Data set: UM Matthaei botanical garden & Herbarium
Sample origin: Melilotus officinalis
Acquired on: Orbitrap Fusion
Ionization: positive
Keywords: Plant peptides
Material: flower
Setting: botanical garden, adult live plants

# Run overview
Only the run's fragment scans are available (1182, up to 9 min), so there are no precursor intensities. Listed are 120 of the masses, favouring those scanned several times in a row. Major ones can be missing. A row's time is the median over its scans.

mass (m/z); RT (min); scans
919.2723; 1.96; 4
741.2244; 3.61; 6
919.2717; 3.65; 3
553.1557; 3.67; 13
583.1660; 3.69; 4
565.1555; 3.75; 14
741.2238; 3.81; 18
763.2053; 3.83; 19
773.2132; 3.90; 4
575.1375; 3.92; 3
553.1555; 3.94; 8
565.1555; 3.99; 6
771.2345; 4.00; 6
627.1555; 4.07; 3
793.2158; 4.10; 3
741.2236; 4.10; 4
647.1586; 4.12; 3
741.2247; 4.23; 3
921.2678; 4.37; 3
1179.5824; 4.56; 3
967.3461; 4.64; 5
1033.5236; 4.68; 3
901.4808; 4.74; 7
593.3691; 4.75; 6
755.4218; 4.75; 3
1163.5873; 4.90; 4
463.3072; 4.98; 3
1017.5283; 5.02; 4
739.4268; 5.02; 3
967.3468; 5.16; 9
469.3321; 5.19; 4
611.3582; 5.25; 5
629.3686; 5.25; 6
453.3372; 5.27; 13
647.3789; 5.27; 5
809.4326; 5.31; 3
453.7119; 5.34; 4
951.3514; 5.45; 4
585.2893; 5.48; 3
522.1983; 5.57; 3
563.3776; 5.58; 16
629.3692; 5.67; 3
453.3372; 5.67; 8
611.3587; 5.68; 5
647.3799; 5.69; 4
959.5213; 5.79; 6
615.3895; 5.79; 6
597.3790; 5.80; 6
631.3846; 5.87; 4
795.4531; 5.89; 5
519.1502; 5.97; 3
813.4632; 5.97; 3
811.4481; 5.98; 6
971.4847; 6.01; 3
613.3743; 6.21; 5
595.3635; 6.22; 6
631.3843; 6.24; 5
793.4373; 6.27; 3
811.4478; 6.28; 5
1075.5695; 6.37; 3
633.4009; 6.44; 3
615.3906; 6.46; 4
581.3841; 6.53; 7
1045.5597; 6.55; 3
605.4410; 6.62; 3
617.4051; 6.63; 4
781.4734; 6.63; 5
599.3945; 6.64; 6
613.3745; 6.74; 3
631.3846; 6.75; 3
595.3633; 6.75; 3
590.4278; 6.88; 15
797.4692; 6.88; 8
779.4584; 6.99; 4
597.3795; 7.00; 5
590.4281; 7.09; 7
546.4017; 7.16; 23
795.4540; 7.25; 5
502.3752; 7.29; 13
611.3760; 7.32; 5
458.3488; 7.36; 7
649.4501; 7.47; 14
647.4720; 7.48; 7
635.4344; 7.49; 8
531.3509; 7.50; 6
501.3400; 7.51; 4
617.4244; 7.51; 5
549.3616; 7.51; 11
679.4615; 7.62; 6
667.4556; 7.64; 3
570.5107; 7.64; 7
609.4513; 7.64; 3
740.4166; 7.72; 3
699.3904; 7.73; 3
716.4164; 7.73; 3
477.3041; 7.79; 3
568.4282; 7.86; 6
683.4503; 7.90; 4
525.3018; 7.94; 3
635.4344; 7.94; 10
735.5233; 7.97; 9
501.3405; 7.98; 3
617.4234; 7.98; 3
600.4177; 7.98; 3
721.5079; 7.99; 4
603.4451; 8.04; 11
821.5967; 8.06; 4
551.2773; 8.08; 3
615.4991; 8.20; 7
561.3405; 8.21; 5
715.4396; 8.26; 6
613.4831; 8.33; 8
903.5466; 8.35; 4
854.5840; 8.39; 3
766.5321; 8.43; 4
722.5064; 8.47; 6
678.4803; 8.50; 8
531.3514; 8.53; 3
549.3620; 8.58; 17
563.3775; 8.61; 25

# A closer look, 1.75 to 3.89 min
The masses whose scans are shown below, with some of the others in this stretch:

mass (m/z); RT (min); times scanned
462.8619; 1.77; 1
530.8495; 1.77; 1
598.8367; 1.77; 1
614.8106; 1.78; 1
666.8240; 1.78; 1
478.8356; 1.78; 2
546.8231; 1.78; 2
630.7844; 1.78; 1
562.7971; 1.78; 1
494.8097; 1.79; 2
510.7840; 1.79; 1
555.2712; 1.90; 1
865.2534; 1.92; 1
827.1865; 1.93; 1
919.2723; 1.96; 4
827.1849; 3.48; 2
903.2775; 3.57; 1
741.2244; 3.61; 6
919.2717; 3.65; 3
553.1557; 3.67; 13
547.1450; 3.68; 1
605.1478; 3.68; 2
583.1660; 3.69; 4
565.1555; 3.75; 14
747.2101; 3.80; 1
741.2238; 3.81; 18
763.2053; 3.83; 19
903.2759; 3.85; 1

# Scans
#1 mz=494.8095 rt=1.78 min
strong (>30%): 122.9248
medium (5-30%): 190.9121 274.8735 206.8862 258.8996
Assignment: Reads as inorganic or metal-containing ion. Estimated probability 0.80.

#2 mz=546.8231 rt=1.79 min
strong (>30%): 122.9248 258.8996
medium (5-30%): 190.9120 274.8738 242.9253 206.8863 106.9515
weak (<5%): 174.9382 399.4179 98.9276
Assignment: Reads as inorganic or metal-containing ion. Estimated probability 0.80.

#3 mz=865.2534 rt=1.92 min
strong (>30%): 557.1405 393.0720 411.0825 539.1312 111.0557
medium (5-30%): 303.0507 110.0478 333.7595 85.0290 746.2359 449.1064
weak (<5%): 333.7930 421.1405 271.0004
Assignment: Small ions: 111.0557 C5H7N2O+, 85.0290 C4H5O2+. Formula: undetermined. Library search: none.

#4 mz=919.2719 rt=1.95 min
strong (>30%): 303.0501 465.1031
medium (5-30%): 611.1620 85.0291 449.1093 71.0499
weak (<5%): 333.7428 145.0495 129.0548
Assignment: Ion C39H51O25+, likely [M+H]+ of C39H50O25; structure open. Estimated probability 0.96. Class: Flavonoids.
Peak formulas, by exact mass:
- 71.0499 C4H7O+
- 85.0291 C4H5O2+
- 303.0501 C15H11O7+
- 449.1093 C21H21O11+
- 465.1031 C21H21O12+
- 611.1620 C27H31O16+
Ranked candidates for C39H50O25 [M+H]+:
- CC1OC(OCC2OC(Oc3c(-c4ccc(O)c(O)c4)oc4cc(OC5OC(CO)C(O)C(O)C5O)cc(O)c4c3=O)C(OC3OC(C)C(O)C(O)C3O)C(O)C2O)C(O)C(O)C1O (0.24)
- Quercetin 3-(glucosyl-(1->4)-rhamnoside) 7-rutinoside, CC1OC(OCC2OC(Oc3cc(O)c4c(=O)c(OC5OC(C)C(OC6OC(CO)C(O)C(O)C6O)C(O)C5O)c(-c5ccc(O)c(O)c5)oc4c3)C(O)C(O)C2O)C(O)C(O)C1O (0.14)
- CC1OC(OCC2OC(OC3C(Oc4c(-c5ccc(O)c(O)c5)oc5cc(OC6OC(C)C(O)C(O)C6O)cc(O)c5c4=O)OC(CO)C(O)C3O)C(O)C(O)C2O)C(O)C(O)C1O (0.06)
- not listed (0.56)

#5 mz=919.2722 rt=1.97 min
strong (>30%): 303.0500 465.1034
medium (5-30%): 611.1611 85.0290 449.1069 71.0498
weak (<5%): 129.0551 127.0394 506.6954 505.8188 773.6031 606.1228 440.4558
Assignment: Ion C39H51O25+, likely [M+H]+ of C39H50O25; structure open. Estimated probability 0.96. Class: Flavonoids.
Peak formulas, by exact mass:
- 71.0498 C4H7O+
- 85.0290 C4H5O2+
- 127.0394 C6H7O3+
- 129.0551 C6H9O3+
- 303.0500 C15H11O7+
- 449.1069 C21H21O11+
- 465.1034 C21H21O12+
- 611.1611 C27H31O16+
Ranked candidates for C39H50O25 [M+H]+:
- CC1OC(OCC2OC(Oc3c(-c4ccc(O)c(O)c4)oc4cc(OC5OC(CO)C(O)C(O)C5O)cc(O)c4c3=O)C(OC3OC(C)C(O)C(O)C3O)C(O)C2O)C(O)C(O)C1O (0.24)
- Quercetin 3-(glucosyl-(1->4)-rhamnoside) 7-rutinoside, CC1OC(OCC2OC(Oc3cc(O)c4c(=O)c(OC5OC(C)C(OC6OC(CO)C(O)C(O)C6O)C(O)C5O)c(-c5ccc(O)c(O)c5)oc4c3)C(O)C(O)C2O)C(O)C(O)C1O (0.14)
- CC1OC(OCC2OC(OC3C(Oc4c(-c5ccc(O)c(O)c5)oc5cc(OC6OC(C)C(O)C(O)C6O)cc(O)c5c4=O)OC(CO)C(O)C3O)C(O)C(O)C2O)C(O)C(O)C1O (0.06)
- not listed (0.56)

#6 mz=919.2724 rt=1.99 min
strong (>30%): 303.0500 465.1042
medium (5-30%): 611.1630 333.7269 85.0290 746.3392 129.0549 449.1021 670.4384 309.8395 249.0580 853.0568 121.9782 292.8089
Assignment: Ion C39H51O25+, likely [M+H]+ of C39H50O25; structure open. Estimated probability 0.94.
Peak formulas, by exact mass:
- 85.0290 C4H5O2+
- 129.0549 C6H9O3+
- 303.0500 C15H11O7+
- 449.1021 C28H17O6+
- 465.1042 C21H21O12+
- 611.1630 C27H31O16+
Ranked candidates for C39H50O25 [M+H]+:
- CC1OC(OCC2OC(Oc3c(-c4ccc(O)c(O)c4)oc4cc(OC5OC(CO)C(O)C(O)C5O)cc(O)c4c3=O)C(OC3OC(C)C(O)C(O)C3O)C(O)C2O)C(O)C(O)C1O (0.24)
- Quercetin 3-(glucosyl-(1->4)-rhamnoside) 7-rutinoside, CC1OC(OCC2OC(Oc3cc(O)c4c(=O)c(OC5OC(C)C(OC6OC(CO)C(O)C(O)C6O)C(O)C5O)c(-c5ccc(O)c(O)c5)oc4c3)C(O)C(O)C2O)C(O)C(O)C1O (0.14)
- CC1OC(OCC2OC(OC3C(Oc4c(-c5ccc(O)c(O)c5)oc5cc(OC6OC(C)C(O)C(O)C6O)cc(O)c5c4=O)OC(CO)C(O)C3O)C(O)C(O)C2O)C(O)C(O)C1O (0.06)
- not listed (0.56)

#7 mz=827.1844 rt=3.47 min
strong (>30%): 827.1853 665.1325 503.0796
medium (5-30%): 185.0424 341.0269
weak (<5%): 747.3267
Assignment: Ion formula C33H40NaO23+; adduct and structure open. Estimated probability 0.98.
Peak formulas, by exact mass:
- 185.0424 C6H10NaO5+
- 341.0269 C15H10NaO8+
- 503.0796 C21H20NaO13+
- 665.1325 C27H30NaO18+ loss of C6H10O5
- 827.1853 C33H40NaO23+ (precursor)

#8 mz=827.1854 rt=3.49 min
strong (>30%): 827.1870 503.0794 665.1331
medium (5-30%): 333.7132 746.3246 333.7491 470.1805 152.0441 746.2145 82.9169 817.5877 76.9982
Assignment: Best ion formula, uncertain: C33H40NaO23+. Estimated probability 0.68.
Peak formulas, by exact mass:
- 503.0794 C21H20NaO13+
- 665.1331 C27H30NaO18+ loss of C6H10O5
- 827.1870 C33H40NaO23+ (precursor)
Ranked candidates for C33H40O23 [M+Na]+:
- O=c1c(OC2OC(CO)C(O)C(O)C2O)c(-c2ccc(O)c(O)c2)oc2cc(OC3OC(CO)C(O)C(O)C3O)cc(OOC3OC(CO)C(O)C(O)C3O)c12 (0.11)
- not listed (0.89)

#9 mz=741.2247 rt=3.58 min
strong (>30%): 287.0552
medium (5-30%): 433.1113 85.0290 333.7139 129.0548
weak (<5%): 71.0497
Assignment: Ion C33H41O19+, likely [M+H]+ of C33H40O19; structure open. Estimated probability 1.00. Class: Flavonoids.
Peak formulas, by exact mass:
- 71.0497 C4H7O+
- 85.0290 C4H5O2+
- 129.0548 C6H9O3+
- 287.0552 C15H11O6+
- 433.1113 C21H21O10+
Ranked candidates for C33H40O19 [M+H]+:
- Kaempferol-3-Glucoside-2''-Rhamnoside-7-Rhamnoside, CC1OC(Oc2cc(O)c3c(=O)c(OC4OC(CO)C(O)C(O)C4OC4OC(C)C(O)C(O)C4O)c(-c4ccc(O)cc4)oc3c2)C(O)C(O)C1O (0.16)
- CC1OC(Oc2cc(O)c3c(=O)c(OC4OC(C)C(O)C(O)C4OC4OC(CO)C(O)C(O)C4O)c(-c4ccc(O)cc4)oc3c2)C(O)C(O)C1O (0.10)
- CC1OC(Oc2c(-c3ccc(O)cc3)oc3cc(OC4OC(CO)C(O)C(O)C4OC4OC(C)C(O)C(O)C4O)cc(O)c3c2=O)C(O)C(O)C1O (0.09)
- CC1OC(Oc2cc(O)c3c(=O)c(OC4OC(C)C(OC5OC(CO)C(O)C(O)C5O)C(O)C4O)c(-c4ccc(O)cc4)oc3c2)C(O)C(O)C1O (0.08)
- not listed (0.57)

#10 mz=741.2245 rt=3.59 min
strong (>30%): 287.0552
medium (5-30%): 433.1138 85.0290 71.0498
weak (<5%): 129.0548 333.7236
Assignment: Ion C33H41O19+, likely [M+H]+ of C33H40O19; structure open. Estimated probability 1.00. Class: Flavonoids.
Peak formulas, by exact mass:
- 71.0498 C4H7O+
- 85.0290 C4H5O2+
- 129.0548 C6H9O3+
- 287.0552 C15H11O6+
- 433.1138 C21H21O10+
Ranked candidates for C33H40O19 [M+H]+:
- Kaempferol-3-Glucoside-2''-Rhamnoside-7-Rhamnoside, CC1OC(Oc2cc(O)c3c(=O)c(OC4OC(CO)C(O)C(O)C4OC4OC(C)C(O)C(O)C4O)c(-c4ccc(O)cc4)oc3c2)C(O)C(O)C1O (0.16)
- CC1OC(Oc2cc(O)c3c(=O)c(OC4OC(C)C(O)C(O)C4OC4OC(CO)C(O)C(O)C4O)c(-c4ccc(O)cc4)oc3c2)C(O)C(O)C1O (0.10)
- CC1OC(Oc2c(-c3ccc(O)cc3)oc3cc(OC4OC(CO)C(O)C(O)C4OC4OC(C)C(O)C(O)C4O)cc(O)c3c2=O)C(O)C(O)C1O (0.09)
- CC1OC(Oc2cc(O)c3c(=O)c(OC4OC(C)C(OC5OC(CO)C(O)C(O)C5O)C(O)C4O)c(-c4ccc(O)cc4)oc3c2)C(O)C(O)C1O (0.08)
- not listed (0.57)

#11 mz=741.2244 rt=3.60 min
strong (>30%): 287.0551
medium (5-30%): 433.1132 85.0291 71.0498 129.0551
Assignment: Ion C33H41O19+, likely [M+H]+ of C33H40O19; structure open. Estimated probability 1.00. Class: Flavonoids.
Peak formulas, by exact mass:
- 71.0498 C4H7O+
- 85.0291 C4H5O2+
- 129.0551 C6H9O3+
- 287.0551 C15H11O6+
- 433.1132 C21H21O10+
Ranked candidates for C33H40O19 [M+H]+:
- Kaempferol-3-Glucoside-2''-Rhamnoside-7-Rhamnoside, CC1OC(Oc2cc(O)c3c(=O)c(OC4OC(CO)C(O)C(O)C4OC4OC(C)C(O)C(O)C4O)c(-c4ccc(O)cc4)oc3c2)C(O)C(O)C1O (0.16)
- CC1OC(Oc2cc(O)c3c(=O)c(OC4OC(C)C(O)C(O)C4OC4OC(CO)C(O)C(O)C4O)c(-c4ccc(O)cc4)oc3c2)C(O)C(O)C1O (0.10)
- CC1OC(Oc2c(-c3ccc(O)cc3)oc3cc(OC4OC(CO)C(O)C(O)C4OC4OC(C)C(O)C(O)C4O)cc(O)c3c2=O)C(O)C(O)C1O (0.09)
- CC1OC(Oc2cc(O)c3c(=O)c(OC4OC(C)C(OC5OC(CO)C(O)C(O)C5O)C(O)C4O)c(-c4ccc(O)cc4)oc3c2)C(O)C(O)C1O (0.08)
- not listed (0.57)

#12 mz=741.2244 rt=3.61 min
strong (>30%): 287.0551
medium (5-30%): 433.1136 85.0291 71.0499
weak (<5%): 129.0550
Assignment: Ion C33H41O19+, likely [M+H]+ of C33H40O19; structure open. Estimated probability 1.00. Class: Flavonoids.
Peak formulas, by exact mass:
- 71.0499 C4H7O+
- 85.0291 C4H5O2+
- 287.0551 C15H11O6+
- 433.1136 C21H21O10+
Ranked candidates for C33H40O19 [M+H]+:
- Kaempferol-3-Glucoside-2''-Rhamnoside-7-Rhamnoside, CC1OC(Oc2cc(O)c3c(=O)c(OC4OC(CO)C(O)C(O)C4OC4OC(C)C(O)C(O)C4O)c(-c4ccc(O)cc4)oc3c2)C(O)C(O)C1O (0.16)
- CC1OC(Oc2cc(O)c3c(=O)c(OC4OC(C)C(O)C(O)C4OC4OC(CO)C(O)C(O)C4O)c(-c4ccc(O)cc4)oc3c2)C(O)C(O)C1O (0.10)
- CC1OC(Oc2c(-c3ccc(O)cc3)oc3cc(OC4OC(CO)C(O)C(O)C4OC4OC(C)C(O)C(O)C4O)cc(O)c3c2=O)C(O)C(O)C1O (0.09)
- CC1OC(Oc2cc(O)c3c(=O)c(OC4OC(C)C(OC5OC(CO)C(O)C(O)C5O)C(O)C4O)c(-c4ccc(O)cc4)oc3c2)C(O)C(O)C1O (0.08)
- not listed (0.57)

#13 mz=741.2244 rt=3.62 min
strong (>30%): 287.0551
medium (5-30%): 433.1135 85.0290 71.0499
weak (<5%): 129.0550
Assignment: Ion C33H41O19+, likely [M+H]+ of C33H40O19; structure open. Estimated probability 1.00.
Peak formulas, by exact mass:
- 71.0499 C4H7O+
- 85.0290 C4H5O2+
- 129.0550 C6H9O3+
- 287.0551 C15H11O6+
- 433.1135 C21H21O10+
Ranked candidates for C33H40O19 [M+H]+:
- Kaempferol-3-Glucoside-2''-Rhamnoside-7-Rhamnoside, CC1OC(Oc2cc(O)c3c(=O)c(OC4OC(CO)C(O)C(O)C4OC4OC(C)C(O)C(O)C4O)c(-c4ccc(O)cc4)oc3c2)C(O)C(O)C1O (0.16)
- CC1OC(Oc2cc(O)c3c(=O)c(OC4OC(C)C(O)C(O)C4OC4OC(CO)C(O)C(O)C4O)c(-c4ccc(O)cc4)oc3c2)C(O)C(O)C1O (0.10)
- CC1OC(Oc2c(-c3ccc(O)cc3)oc3cc(OC4OC(CO)C(O)C(O)C4OC4OC(C)C(O)C(O)C4O)cc(O)c3c2=O)C(O)C(O)C1O (0.09)
- CC1OC(Oc2cc(O)c3c(=O)c(OC4OC(C)C(OC5OC(CO)C(O)C(O)C5O)C(O)C4O)c(-c4ccc(O)cc4)oc3c2)C(O)C(O)C1O (0.08)
- not listed (0.57)

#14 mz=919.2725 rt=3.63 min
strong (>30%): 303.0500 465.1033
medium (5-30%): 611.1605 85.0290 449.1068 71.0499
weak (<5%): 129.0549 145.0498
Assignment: Ion C39H51O25+, likely [M+H]+ of C39H50O25; structure open. Estimated probability 0.98. Class: Flavonoids.
Peak formulas, by exact mass:
- 71.0499 C4H7O+
- 85.0290 C4H5O2+
- 129.0549 C6H9O3+
- 303.0500 C15H11O7+
- 449.1068 C21H21O11+
- 465.1033 C21H21O12+
- 611.1605 C27H31O16+
Ranked candidates for C39H50O25 [M+H]+:
- CC1OC(OCC2OC(Oc3c(-c4ccc(O)c(O)c4)oc4cc(OC5OC(CO)C(O)C(O)C5O)cc(O)c4c3=O)C(OC3OC(C)C(O)C(O)C3O)C(O)C2O)C(O)C(O)C1O (0.24)
- Quercetin 3-(glucosyl-(1->4)-rhamnoside) 7-rutinoside, CC1OC(OCC2OC(Oc3cc(O)c4c(=O)c(OC5OC(C)C(OC6OC(CO)C(O)C(O)C6O)C(O)C5O)c(-c5ccc(O)c(O)c5)oc4c3)C(O)C(O)C2O)C(O)C(O)C1O (0.14)
- CC1OC(OCC2OC(OC3C(Oc4c(-c5ccc(O)c(O)c5)oc5cc(OC6OC(C)C(O)C(O)C6O)cc(O)c5c4=O)OC(CO)C(O)C3O)C(O)C(O)C2O)C(O)C(O)C1O (0.06)
- not listed (0.56)

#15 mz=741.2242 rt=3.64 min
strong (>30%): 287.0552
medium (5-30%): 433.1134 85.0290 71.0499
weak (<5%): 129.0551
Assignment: Ion C33H41O19+, likely [M+H]+ of C33H40O19; structure open. Estimated probability 1.00. Class: Flavonoids.
Peak formulas, by exact mass:
- 71.0499 C4H7O+
- 85.0290 C4H5O2+
- 129.0551 C6H9O3+
- 287.0552 C15H11O6+
- 433.1134 C21H21O10+
Ranked candidates for C33H40O19 [M+H]+:
- Kaempferol-3-Glucoside-2''-Rhamnoside-7-Rhamnoside, CC1OC(Oc2cc(O)c3c(=O)c(OC4OC(CO)C(O)C(O)C4OC4OC(C)C(O)C(O)C4O)c(-c4ccc(O)cc4)oc3c2)C(O)C(O)C1O (0.16)
- CC1OC(Oc2cc(O)c3c(=O)c(OC4OC(C)C(O)C(O)C4OC4OC(CO)C(O)C(O)C4O)c(-c4ccc(O)cc4)oc3c2)C(O)C(O)C1O (0.10)
- CC1OC(Oc2c(-c3ccc(O)cc3)oc3cc(OC4OC(CO)C(O)C(O)C4OC4OC(C)C(O)C(O)C4O)cc(O)c3c2=O)C(O)C(O)C1O (0.09)
- CC1OC(Oc2cc(O)c3c(=O)c(OC4OC(C)C(OC5OC(CO)C(O)C(O)C5O)C(O)C4O)c(-c4ccc(O)cc4)oc3c2)C(O)C(O)C1O (0.08)
- not listed (0.57)

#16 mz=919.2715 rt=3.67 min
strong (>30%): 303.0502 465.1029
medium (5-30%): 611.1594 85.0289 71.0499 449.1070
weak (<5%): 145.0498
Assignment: Ion C39H51O25+, likely [M+H]+ of C39H50O25; structure open. Estimated probability 0.97. Class: Flavonoids.
Peak formulas, by exact mass:
- 71.0499 C4H7O+
- 85.0289 C4H5O2+
- 145.0498 C6H9O4+
- 303.0502 C15H11O7+
- 449.1070 C21H21O11+
- 465.1029 C21H21O12+
- 611.1594 C27H31O16+
Ranked candidates for C39H50O25 [M+H]+:
- CC1OC(OCC2OC(Oc3c(-c4ccc(O)c(O)c4)oc4cc(OC5OC(CO)C(O)C(O)C5O)cc(O)c4c3=O)C(OC3OC(C)C(O)C(O)C3O)C(O)C2O)C(O)C(O)C1O (0.24)
- Quercetin 3-(glucosyl-(1->4)-rhamnoside) 7-rutinoside, CC1OC(OCC2OC(Oc3cc(O)c4c(=O)c(OC5OC(C)C(OC6OC(CO)C(O)C(O)C6O)C(O)C5O)c(-c5ccc(O)c(O)c5)oc4c3)C(O)C(O)C2O)C(O)C(O)C1O (0.14)
- CC1OC(OCC2OC(OC3C(Oc4c(-c5ccc(O)c(O)c5)oc5cc(OC6OC(C)C(O)C(O)C6O)cc(O)c5c4=O)OC(CO)C(O)C3O)C(O)C(O)C2O)C(O)C(O)C1O (0.06)
- not listed (0.56)

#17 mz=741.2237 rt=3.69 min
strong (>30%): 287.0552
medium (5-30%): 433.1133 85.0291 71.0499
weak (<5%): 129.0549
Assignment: Ion C33H41O19+, likely [M+H]+ of C33H40O19; structure open. Estimated probability 1.00. Class: Flavonoids.
Peak formulas, by exact mass:
- 71.0499 C4H7O+
- 85.0291 C4H5O2+
- 129.0549 C6H9O3+
- 287.0552 C15H11O6+
- 433.1133 C21H21O10+
Ranked candidates for C33H40O19 [M+H]+:
- Kaempferol-3-Glucoside-2''-Rhamnoside-7-Rhamnoside, CC1OC(Oc2cc(O)c3c(=O)c(OC4OC(CO)C(O)C(O)C4OC4OC(C)C(O)C(O)C4O)c(-c4ccc(O)cc4)oc3c2)C(O)C(O)C1O (0.16)
- CC1OC(Oc2cc(O)c3c(=O)c(OC4OC(C)C(O)C(O)C4OC4OC(CO)C(O)C(O)C4O)c(-c4ccc(O)cc4)oc3c2)C(O)C(O)C1O (0.10)
- CC1OC(Oc2c(-c3ccc(O)cc3)oc3cc(OC4OC(CO)C(O)C(O)C4OC4OC(C)C(O)C(O)C4O)cc(O)c3c2=O)C(O)C(O)C1O (0.09)
- CC1OC(Oc2cc(O)c3c(=O)c(OC4OC(C)C(OC5OC(CO)C(O)C(O)C5O)C(O)C4O)c(-c4ccc(O)cc4)oc3c2)C(O)C(O)C1O (0.08)
- not listed (0.57)

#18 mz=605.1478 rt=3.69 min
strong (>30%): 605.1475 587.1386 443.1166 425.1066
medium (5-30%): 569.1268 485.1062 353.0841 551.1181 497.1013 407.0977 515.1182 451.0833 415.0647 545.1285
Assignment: Tentatively O=C(CC(=O)c1c(O)c(C2OCC(O)C(O)C2O)c(O)c(C2OC(CO)C(O)C(O)C2O)c1O)c1ccc(O)cc1 or a related isomer (C26H30O15, [M+Na]+). Estimated probability 0.50.
Peak formulas, by exact mass:
- 353.0841 C14H18NaO9+
- 407.0977 C19H19O10+ loss of C7H11NaO5
- 451.0833 C18H20NaO12+ loss of C8H10O3
- 587.1386 C26H28NaO14+ loss of H2O
- 605.1475 C26H30NaO15+ (precursor)
Ranked candidates for C26H30O15 [M+Na]+:
- O=C(CC(=O)c1c(O)c(C2OCC(O)C(O)C2O)c(O)c(C2OC(CO)C(O)C(O)C2O)c1O)c1ccc(O)cc1 (0.37)
- not listed (0.63)

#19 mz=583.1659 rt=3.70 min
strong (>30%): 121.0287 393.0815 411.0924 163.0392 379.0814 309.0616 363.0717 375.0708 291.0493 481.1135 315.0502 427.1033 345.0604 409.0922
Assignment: Appears at about the same time as scan 18, and together they fit one molecule, C26H30O15, as [M+Na]+ there and [M+H]+ here. So this ion is probably C26H31O15+.
Peak formulas, by exact mass:
- 121.0287 C7H5O2+
- 163.0392 C9H7O3+
- 291.0493 C14H11O7+
- 309.0616 C14H13O8+
- 315.0502 C16H11O7+
- 345.0604 C17H13O8+
- 363.0717 C17H15O9+
- 375.0708 C18H15O9+
- 393.0815 C18H17O10+ loss of C8H14O5
- 411.0924 C18H19O11+ loss of C8H12O4
- 481.1135 C25H21O10+
Ranked candidates for C26H30O15 [M+H]+:
- O=C(CC(=O)c1c(O)c(C2OCC(O)C(O)C2O)c(O)c(C2OC(CO)C(O)C(O)C2O)c1O)c1ccc(O)cc1 (0.13)
- not listed (0.87)

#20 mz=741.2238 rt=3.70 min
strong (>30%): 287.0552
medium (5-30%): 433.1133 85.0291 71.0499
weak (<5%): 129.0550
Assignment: Ion C33H41O19+, likely [M+H]+ of C33H40O19; structure open. Estimated probability 1.00. Class: Flavonoids.
Peak formulas, by exact mass:
- 71.0499 C4H7O+
- 85.0291 C4H5O2+
- 129.0550 C6H9O3+
- 287.0552 C15H11O6+
- 433.1133 C21H21O10+
Ranked candidates for C33H40O19 [M+H]+:
- Kaempferol-3-Glucoside-2''-Rhamnoside-7-Rhamnoside, CC1OC(Oc2cc(O)c3c(=O)c(OC4OC(CO)C(O)C(O)C4OC4OC(C)C(O)C(O)C4O)c(-c4ccc(O)cc4)oc3c2)C(O)C(O)C1O (0.16)
- CC1OC(Oc2cc(O)c3c(=O)c(OC4OC(C)C(O)C(O)C4OC4OC(CO)C(O)C(O)C4O)c(-c4ccc(O)cc4)oc3c2)C(O)C(O)C1O (0.10)
- CC1OC(Oc2c(-c3ccc(O)cc3)oc3cc(OC4OC(CO)C(O)C(O)C4OC4OC(C)C(O)C(O)C4O)cc(O)c3c2=O)C(O)C(O)C1O (0.09)
- CC1OC(Oc2cc(O)c3c(=O)c(OC4OC(C)C(OC5OC(CO)C(O)C(O)C5O)C(O)C4O)c(-c4ccc(O)cc4)oc3c2)C(O)C(O)C1O (0.08)
- not listed (0.57)

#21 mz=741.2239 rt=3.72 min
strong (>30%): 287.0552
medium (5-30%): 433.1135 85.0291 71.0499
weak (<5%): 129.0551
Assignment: Ion C33H41O19+, likely [M+H]+ of C33H40O19; structure open. Estimated probability 1.00. Class: Flavonoids.
Peak formulas, by exact mass:
- 71.0499 C4H7O+
- 85.0291 C4H5O2+
- 129.0551 C6H9O3+
- 287.0552 C15H11O6+
- 433.1135 C21H21O10+
Ranked candidates for C33H40O19 [M+H]+:
- Kaempferol-3-Glucoside-2''-Rhamnoside-7-Rhamnoside, CC1OC(Oc2cc(O)c3c(=O)c(OC4OC(CO)C(O)C(O)C4OC4OC(C)C(O)C(O)C4O)c(-c4ccc(O)cc4)oc3c2)C(O)C(O)C1O (0.16)
- CC1OC(Oc2cc(O)c3c(=O)c(OC4OC(C)C(O)C(O)C4OC4OC(CO)C(O)C(O)C4O)c(-c4ccc(O)cc4)oc3c2)C(O)C(O)C1O (0.10)
- CC1OC(Oc2c(-c3ccc(O)cc3)oc3cc(OC4OC(CO)C(O)C(O)C4OC4OC(C)C(O)C(O)C4O)cc(O)c3c2=O)C(O)C(O)C1O (0.09)
- CC1OC(Oc2cc(O)c3c(=O)c(OC4OC(C)C(OC5OC(CO)C(O)C(O)C5O)C(O)C4O)c(-c4ccc(O)cc4)oc3c2)C(O)C(O)C1O (0.08)
- not listed (0.57)

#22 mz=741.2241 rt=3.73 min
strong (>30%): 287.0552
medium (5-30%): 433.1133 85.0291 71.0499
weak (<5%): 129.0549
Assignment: Ion C33H41O19+, likely [M+H]+ of C33H40O19; structure open. Estimated probability 1.00. Class: Flavonoids.
Peak formulas, by exact mass:
- 71.0499 C4H7O+
- 85.0291 C4H5O2+
- 129.0549 C6H9O3+
- 287.0552 C15H11O6+
- 433.1133 C21H21O10+
Ranked candidates for C33H40O19 [M+H]+:
- Kaempferol-3-Glucoside-2''-Rhamnoside-7-Rhamnoside, CC1OC(Oc2cc(O)c3c(=O)c(OC4OC(CO)C(O)C(O)C4OC4OC(C)C(O)C(O)C4O)c(-c4ccc(O)cc4)oc3c2)C(O)C(O)C1O (0.16)
- CC1OC(Oc2cc(O)c3c(=O)c(OC4OC(C)C(O)C(O)C4OC4OC(CO)C(O)C(O)C4O)c(-c4ccc(O)cc4)oc3c2)C(O)C(O)C1O (0.10)
- CC1OC(Oc2c(-c3ccc(O)cc3)oc3cc(OC4OC(CO)C(O)C(O)C4OC4OC(C)C(O)C(O)C4O)cc(O)c3c2=O)C(O)C(O)C1O (0.09)
- CC1OC(Oc2cc(O)c3c(=O)c(OC4OC(C)C(OC5OC(CO)C(O)C(O)C5O)C(O)C4O)c(-c4ccc(O)cc4)oc3c2)C(O)C(O)C1O (0.08)
- not listed (0.57)

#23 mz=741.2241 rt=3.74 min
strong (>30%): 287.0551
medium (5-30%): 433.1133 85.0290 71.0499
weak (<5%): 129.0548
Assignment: Ion C33H41O19+, likely [M+H]+ of C33H40O19; structure open. Estimated probability 1.00. Class: Flavonoids.
Peak formulas, by exact mass:
- 71.0499 C4H7O+
- 85.0290 C4H5O2+
- 129.0548 C6H9O3+
- 287.0551 C15H11O6+
- 433.1133 C21H21O10+
Ranked candidates for C33H40O19 [M+H]+:
- Kaempferol-3-Glucoside-2''-Rhamnoside-7-Rhamnoside, CC1OC(Oc2cc(O)c3c(=O)c(OC4OC(CO)C(O)C(O)C4OC4OC(C)C(O)C(O)C4O)c(-c4ccc(O)cc4)oc3c2)C(O)C(O)C1O (0.16)
- CC1OC(Oc2cc(O)c3c(=O)c(OC4OC(C)C(O)C(O)C4OC4OC(CO)C(O)C(O)C4O)c(-c4ccc(O)cc4)oc3c2)C(O)C(O)C1O (0.10)
- CC1OC(Oc2c(-c3ccc(O)cc3)oc3cc(OC4OC(CO)C(O)C(O)C4OC4OC(C)C(O)C(O)C4O)cc(O)c3c2=O)C(O)C(O)C1O (0.09)
- CC1OC(Oc2cc(O)c3c(=O)c(OC4OC(C)C(OC5OC(CO)C(O)C(O)C5O)C(O)C4O)c(-c4ccc(O)cc4)oc3c2)C(O)C(O)C1O (0.08)
- not listed (0.57)

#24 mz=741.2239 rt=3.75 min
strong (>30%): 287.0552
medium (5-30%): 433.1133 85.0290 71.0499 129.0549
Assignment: Ion C33H41O19+, likely [M+H]+ of C33H40O19; structure open. Estimated probability 1.00.
Peak formulas, by exact mass:
- 71.0499 C4H7O+
- 85.0290 C4H5O2+
- 129.0549 C6H9O3+
- 287.0552 C15H11O6+
- 433.1133 C21H21O10+
Ranked candidates for C33H40O19 [M+H]+:
- Kaempferol-3-Glucoside-2''-Rhamnoside-7-Rhamnoside, CC1OC(Oc2cc(O)c3c(=O)c(OC4OC(CO)C(O)C(O)C4OC4OC(C)C(O)C(O)C4O)c(-c4ccc(O)cc4)oc3c2)C(O)C(O)C1O (0.16)
- CC1OC(Oc2cc(O)c3c(=O)c(OC4OC(C)C(O)C(O)C4OC4OC(CO)C(O)C(O)C4O)c(-c4ccc(O)cc4)oc3c2)C(O)C(O)C1O (0.10)
- CC1OC(Oc2c(-c3ccc(O)cc3)oc3cc(OC4OC(CO)C(O)C(O)C4OC4OC(C)C(O)C(O)C4O)cc(O)c3c2=O)C(O)C(O)C1O (0.09)
- CC1OC(Oc2cc(O)c3c(=O)c(OC4OC(C)C(OC5OC(CO)C(O)C(O)C5O)C(O)C4O)c(-c4ccc(O)cc4)oc3c2)C(O)C(O)C1O (0.08)
- not listed (0.57)

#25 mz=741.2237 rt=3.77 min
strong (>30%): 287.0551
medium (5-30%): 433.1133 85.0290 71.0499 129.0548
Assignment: Ion C33H41O19+, likely [M+H]+ of C33H40O19; structure open. Estimated probability 1.00. Class: Flavonoids.
Peak formulas, by exact mass:
- 71.0499 C4H7O+
- 85.0290 C4H5O2+
- 129.0548 C6H9O3+
- 287.0551 C15H11O6+
- 433.1133 C21H21O10+
Ranked candidates for C33H40O19 [M+H]+:
- Kaempferol-3-Glucoside-2''-Rhamnoside-7-Rhamnoside, CC1OC(Oc2cc(O)c3c(=O)c(OC4OC(CO)C(O)C(O)C4OC4OC(C)C(O)C(O)C4O)c(-c4ccc(O)cc4)oc3c2)C(O)C(O)C1O (0.16)
- CC1OC(Oc2cc(O)c3c(=O)c(OC4OC(C)C(O)C(O)C4OC4OC(CO)C(O)C(O)C4O)c(-c4ccc(O)cc4)oc3c2)C(O)C(O)C1O (0.10)
- CC1OC(Oc2c(-c3ccc(O)cc3)oc3cc(OC4OC(CO)C(O)C(O)C4OC4OC(C)C(O)C(O)C4O)cc(O)c3c2=O)C(O)C(O)C1O (0.09)
- CC1OC(Oc2cc(O)c3c(=O)c(OC4OC(C)C(OC5OC(CO)C(O)C(O)C5O)C(O)C4O)c(-c4ccc(O)cc4)oc3c2)C(O)C(O)C1O (0.08)
- not listed (0.57)

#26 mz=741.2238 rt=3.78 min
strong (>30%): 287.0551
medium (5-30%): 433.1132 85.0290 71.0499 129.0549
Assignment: Ion C33H41O19+, likely [M+H]+ of C33H40O19; structure open. Estimated probability 1.00. Class: Flavonoids.
Peak formulas, by exact mass:
- 71.0499 C4H7O+
- 85.0290 C4H5O2+
- 129.0549 C6H9O3+
- 287.0551 C15H11O6+
- 433.1132 C21H21O10+
Ranked candidates for C33H40O19 [M+H]+:
- Kaempferol-3-Glucoside-2''-Rhamnoside-7-Rhamnoside, CC1OC(Oc2cc(O)c3c(=O)c(OC4OC(CO)C(O)C(O)C4OC4OC(C)C(O)C(O)C4O)c(-c4ccc(O)cc4)oc3c2)C(O)C(O)C1O (0.16)
- CC1OC(Oc2cc(O)c3c(=O)c(OC4OC(C)C(O)C(O)C4OC4OC(CO)C(O)C(O)C4O)c(-c4ccc(O)cc4)oc3c2)C(O)C(O)C1O (0.10)
- CC1OC(Oc2c(-c3ccc(O)cc3)oc3cc(OC4OC(CO)C(O)C(O)C4OC4OC(C)C(O)C(O)C4O)cc(O)c3c2=O)C(O)C(O)C1O (0.09)
- CC1OC(Oc2cc(O)c3c(=O)c(OC4OC(C)C(OC5OC(CO)C(O)C(O)C5O)C(O)C4O)c(-c4ccc(O)cc4)oc3c2)C(O)C(O)C1O (0.08)
- not listed (0.57)

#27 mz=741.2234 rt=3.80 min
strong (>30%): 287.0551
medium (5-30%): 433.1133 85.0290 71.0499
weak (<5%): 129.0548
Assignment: Ion C33H41O19+, likely [M+H]+ of C33H40O19; structure open. Estimated probability 1.00. Class: Flavonoids.
Peak formulas, by exact mass:
- 71.0499 C4H7O+
- 85.0290 C4H5O2+
- 129.0548 C6H9O3+
- 287.0551 C15H11O6+
- 433.1133 C21H21O10+
Ranked candidates for C33H40O19 [M+H]+:
- Kaempferol-3-Glucoside-2''-Rhamnoside-7-Rhamnoside, CC1OC(Oc2cc(O)c3c(=O)c(OC4OC(CO)C(O)C(O)C4OC4OC(C)C(O)C(O)C4O)c(-c4ccc(O)cc4)oc3c2)C(O)C(O)C1O (0.16)
- CC1OC(Oc2cc(O)c3c(=O)c(OC4OC(C)C(O)C(O)C4OC4OC(CO)C(O)C(O)C4O)c(-c4ccc(O)cc4)oc3c2)C(O)C(O)C1O (0.10)
- CC1OC(Oc2c(-c3ccc(O)cc3)oc3cc(OC4OC(CO)C(O)C(O)C4OC4OC(C)C(O)C(O)C4O)cc(O)c3c2=O)C(O)C(O)C1O (0.09)
- CC1OC(Oc2cc(O)c3c(=O)c(OC4OC(C)C(OC5OC(CO)C(O)C(O)C5O)C(O)C4O)c(-c4ccc(O)cc4)oc3c2)C(O)C(O)C1O (0.08)
- not listed (0.57)

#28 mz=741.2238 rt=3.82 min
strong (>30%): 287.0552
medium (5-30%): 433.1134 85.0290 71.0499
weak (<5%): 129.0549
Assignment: Ion C33H41O19+, likely [M+H]+ of C33H40O19; structure open. Estimated probability 1.00. Class: Flavonoids.
Peak formulas, by exact mass:
- 71.0499 C4H7O+
- 85.0290 C4H5O2+
- 129.0549 C6H9O3+
- 287.0552 C15H11O6+
- 433.1134 C21H21O10+
Ranked candidates for C33H40O19 [M+H]+:
- Kaempferol-3-Glucoside-2''-Rhamnoside-7-Rhamnoside, CC1OC(Oc2cc(O)c3c(=O)c(OC4OC(CO)C(O)C(O)C4OC4OC(C)C(O)C(O)C4O)c(-c4ccc(O)cc4)oc3c2)C(O)C(O)C1O (0.16)
- CC1OC(Oc2cc(O)c3c(=O)c(OC4OC(C)C(O)C(O)C4OC4OC(CO)C(O)C(O)C4O)c(-c4ccc(O)cc4)oc3c2)C(O)C(O)C1O (0.10)
- CC1OC(Oc2c(-c3ccc(O)cc3)oc3cc(OC4OC(CO)C(O)C(O)C4OC4OC(C)C(O)C(O)C4O)cc(O)c3c2=O)C(O)C(O)C1O (0.09)
- CC1OC(Oc2cc(O)c3c(=O)c(OC4OC(C)C(OC5OC(CO)C(O)C(O)C5O)C(O)C4O)c(-c4ccc(O)cc4)oc3c2)C(O)C(O)C1O (0.08)
- not listed (0.57)

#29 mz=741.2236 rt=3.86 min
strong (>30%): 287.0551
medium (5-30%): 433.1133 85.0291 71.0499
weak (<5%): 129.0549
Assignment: Ion C33H41O19+, likely [M+H]+ of C33H40O19; structure open. Estimated probability 1.00. Class: Flavonoids.
Peak formulas, by exact mass:
- 71.0499 C4H7O+
- 85.0291 C4H5O2+
- 129.0549 C6H9O3+
- 287.0551 C15H11O6+
- 433.1133 C21H21O10+
Ranked candidates for C33H40O19 [M+H]+:
- Kaempferol-3-Glucoside-2''-Rhamnoside-7-Rhamnoside, CC1OC(Oc2cc(O)c3c(=O)c(OC4OC(CO)C(O)C(O)C4OC4OC(C)C(O)C(O)C4O)c(-c4ccc(O)cc4)oc3c2)C(O)C(O)C1O (0.16)
- CC1OC(Oc2cc(O)c3c(=O)c(OC4OC(C)C(O)C(O)C4OC4OC(CO)C(O)C(O)C4O)c(-c4ccc(O)cc4)oc3c2)C(O)C(O)C1O (0.10)
- CC1OC(Oc2c(-c3ccc(O)cc3)oc3cc(OC4OC(CO)C(O)C(O)C4OC4OC(C)C(O)C(O)C4O)cc(O)c3c2=O)C(O)C(O)C1O (0.09)
- CC1OC(Oc2cc(O)c3c(=O)c(OC4OC(C)C(OC5OC(CO)C(O)C(O)C5O)C(O)C4O)c(-c4ccc(O)cc4)oc3c2)C(O)C(O)C1O (0.08)
- not listed (0.57)

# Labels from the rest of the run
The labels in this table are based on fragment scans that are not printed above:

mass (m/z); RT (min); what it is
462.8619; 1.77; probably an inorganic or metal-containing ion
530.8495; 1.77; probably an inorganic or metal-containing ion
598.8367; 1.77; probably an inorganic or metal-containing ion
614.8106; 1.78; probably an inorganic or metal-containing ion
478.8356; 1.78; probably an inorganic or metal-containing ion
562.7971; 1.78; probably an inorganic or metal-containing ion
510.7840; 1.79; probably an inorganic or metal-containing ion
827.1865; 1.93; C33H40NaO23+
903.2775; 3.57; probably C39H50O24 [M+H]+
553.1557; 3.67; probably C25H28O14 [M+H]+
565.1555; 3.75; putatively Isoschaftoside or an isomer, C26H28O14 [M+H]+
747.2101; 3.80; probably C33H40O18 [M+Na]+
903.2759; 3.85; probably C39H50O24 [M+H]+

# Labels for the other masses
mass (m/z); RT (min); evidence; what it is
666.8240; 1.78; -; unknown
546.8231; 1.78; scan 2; probably an inorganic or metal-containing ion
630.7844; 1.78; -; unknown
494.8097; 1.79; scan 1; probably an inorganic or metal-containing ion
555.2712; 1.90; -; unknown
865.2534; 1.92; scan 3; unknown
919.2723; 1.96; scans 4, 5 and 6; probably C39H50O25 [M+H]+
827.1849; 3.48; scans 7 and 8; C33H40NaO23+
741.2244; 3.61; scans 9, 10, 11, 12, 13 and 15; probably C33H40O19 [M+H]+
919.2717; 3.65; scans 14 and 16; probably C39H50O25 [M+H]+
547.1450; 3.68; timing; probably [M+H-H2O]+ of the molecule that gives 565.1555 (putatively Isoschaftoside or an isomer)
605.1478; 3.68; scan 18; tentatively O=C(CC(=O)c1c(O)c(C2OCC(O)C(O)C2O)c(O)c(C2OC(CO)C(O)C(O)C2O)c1O)c1ccc(O)cc1 or an isomer, C26H30O15 [M+Na]+
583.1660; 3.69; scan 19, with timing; probably [M+H]+ of the molecule that gives 605.1478 (C26H30O15)
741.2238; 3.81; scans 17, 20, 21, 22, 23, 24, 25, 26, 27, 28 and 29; probably C33H40O19 [M+H]+
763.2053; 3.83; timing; probably [M+Na]+ of the molecule that gives 741.2238 (C33H40O19)

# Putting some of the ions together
- At 3.68 min, 2 masses probably come from one molecule, tentatively O=C(CC(=O)c1c(O)c(C2OCC(O)C(O)C2O)c(O)c(C2OC(CO)C(O)C(O)C2O)c1O)c1ccc(O)cc1 or an isomer (C26H30O15): 605.1478 [M+Na]+ and 583.1660 [M+H]+.
- At 3.75 min, 2 masses probably come from one molecule, putatively Isoschaftoside or an isomer (C26H28O14): 565.1555 [M+H]+ and 547.1450 [M+H-H2O]+.
- At 3.81 min, 2 masses probably come from one molecule, C33H40O19: 741.2238 [M+H]+ and 763.2053 [M+Na]+.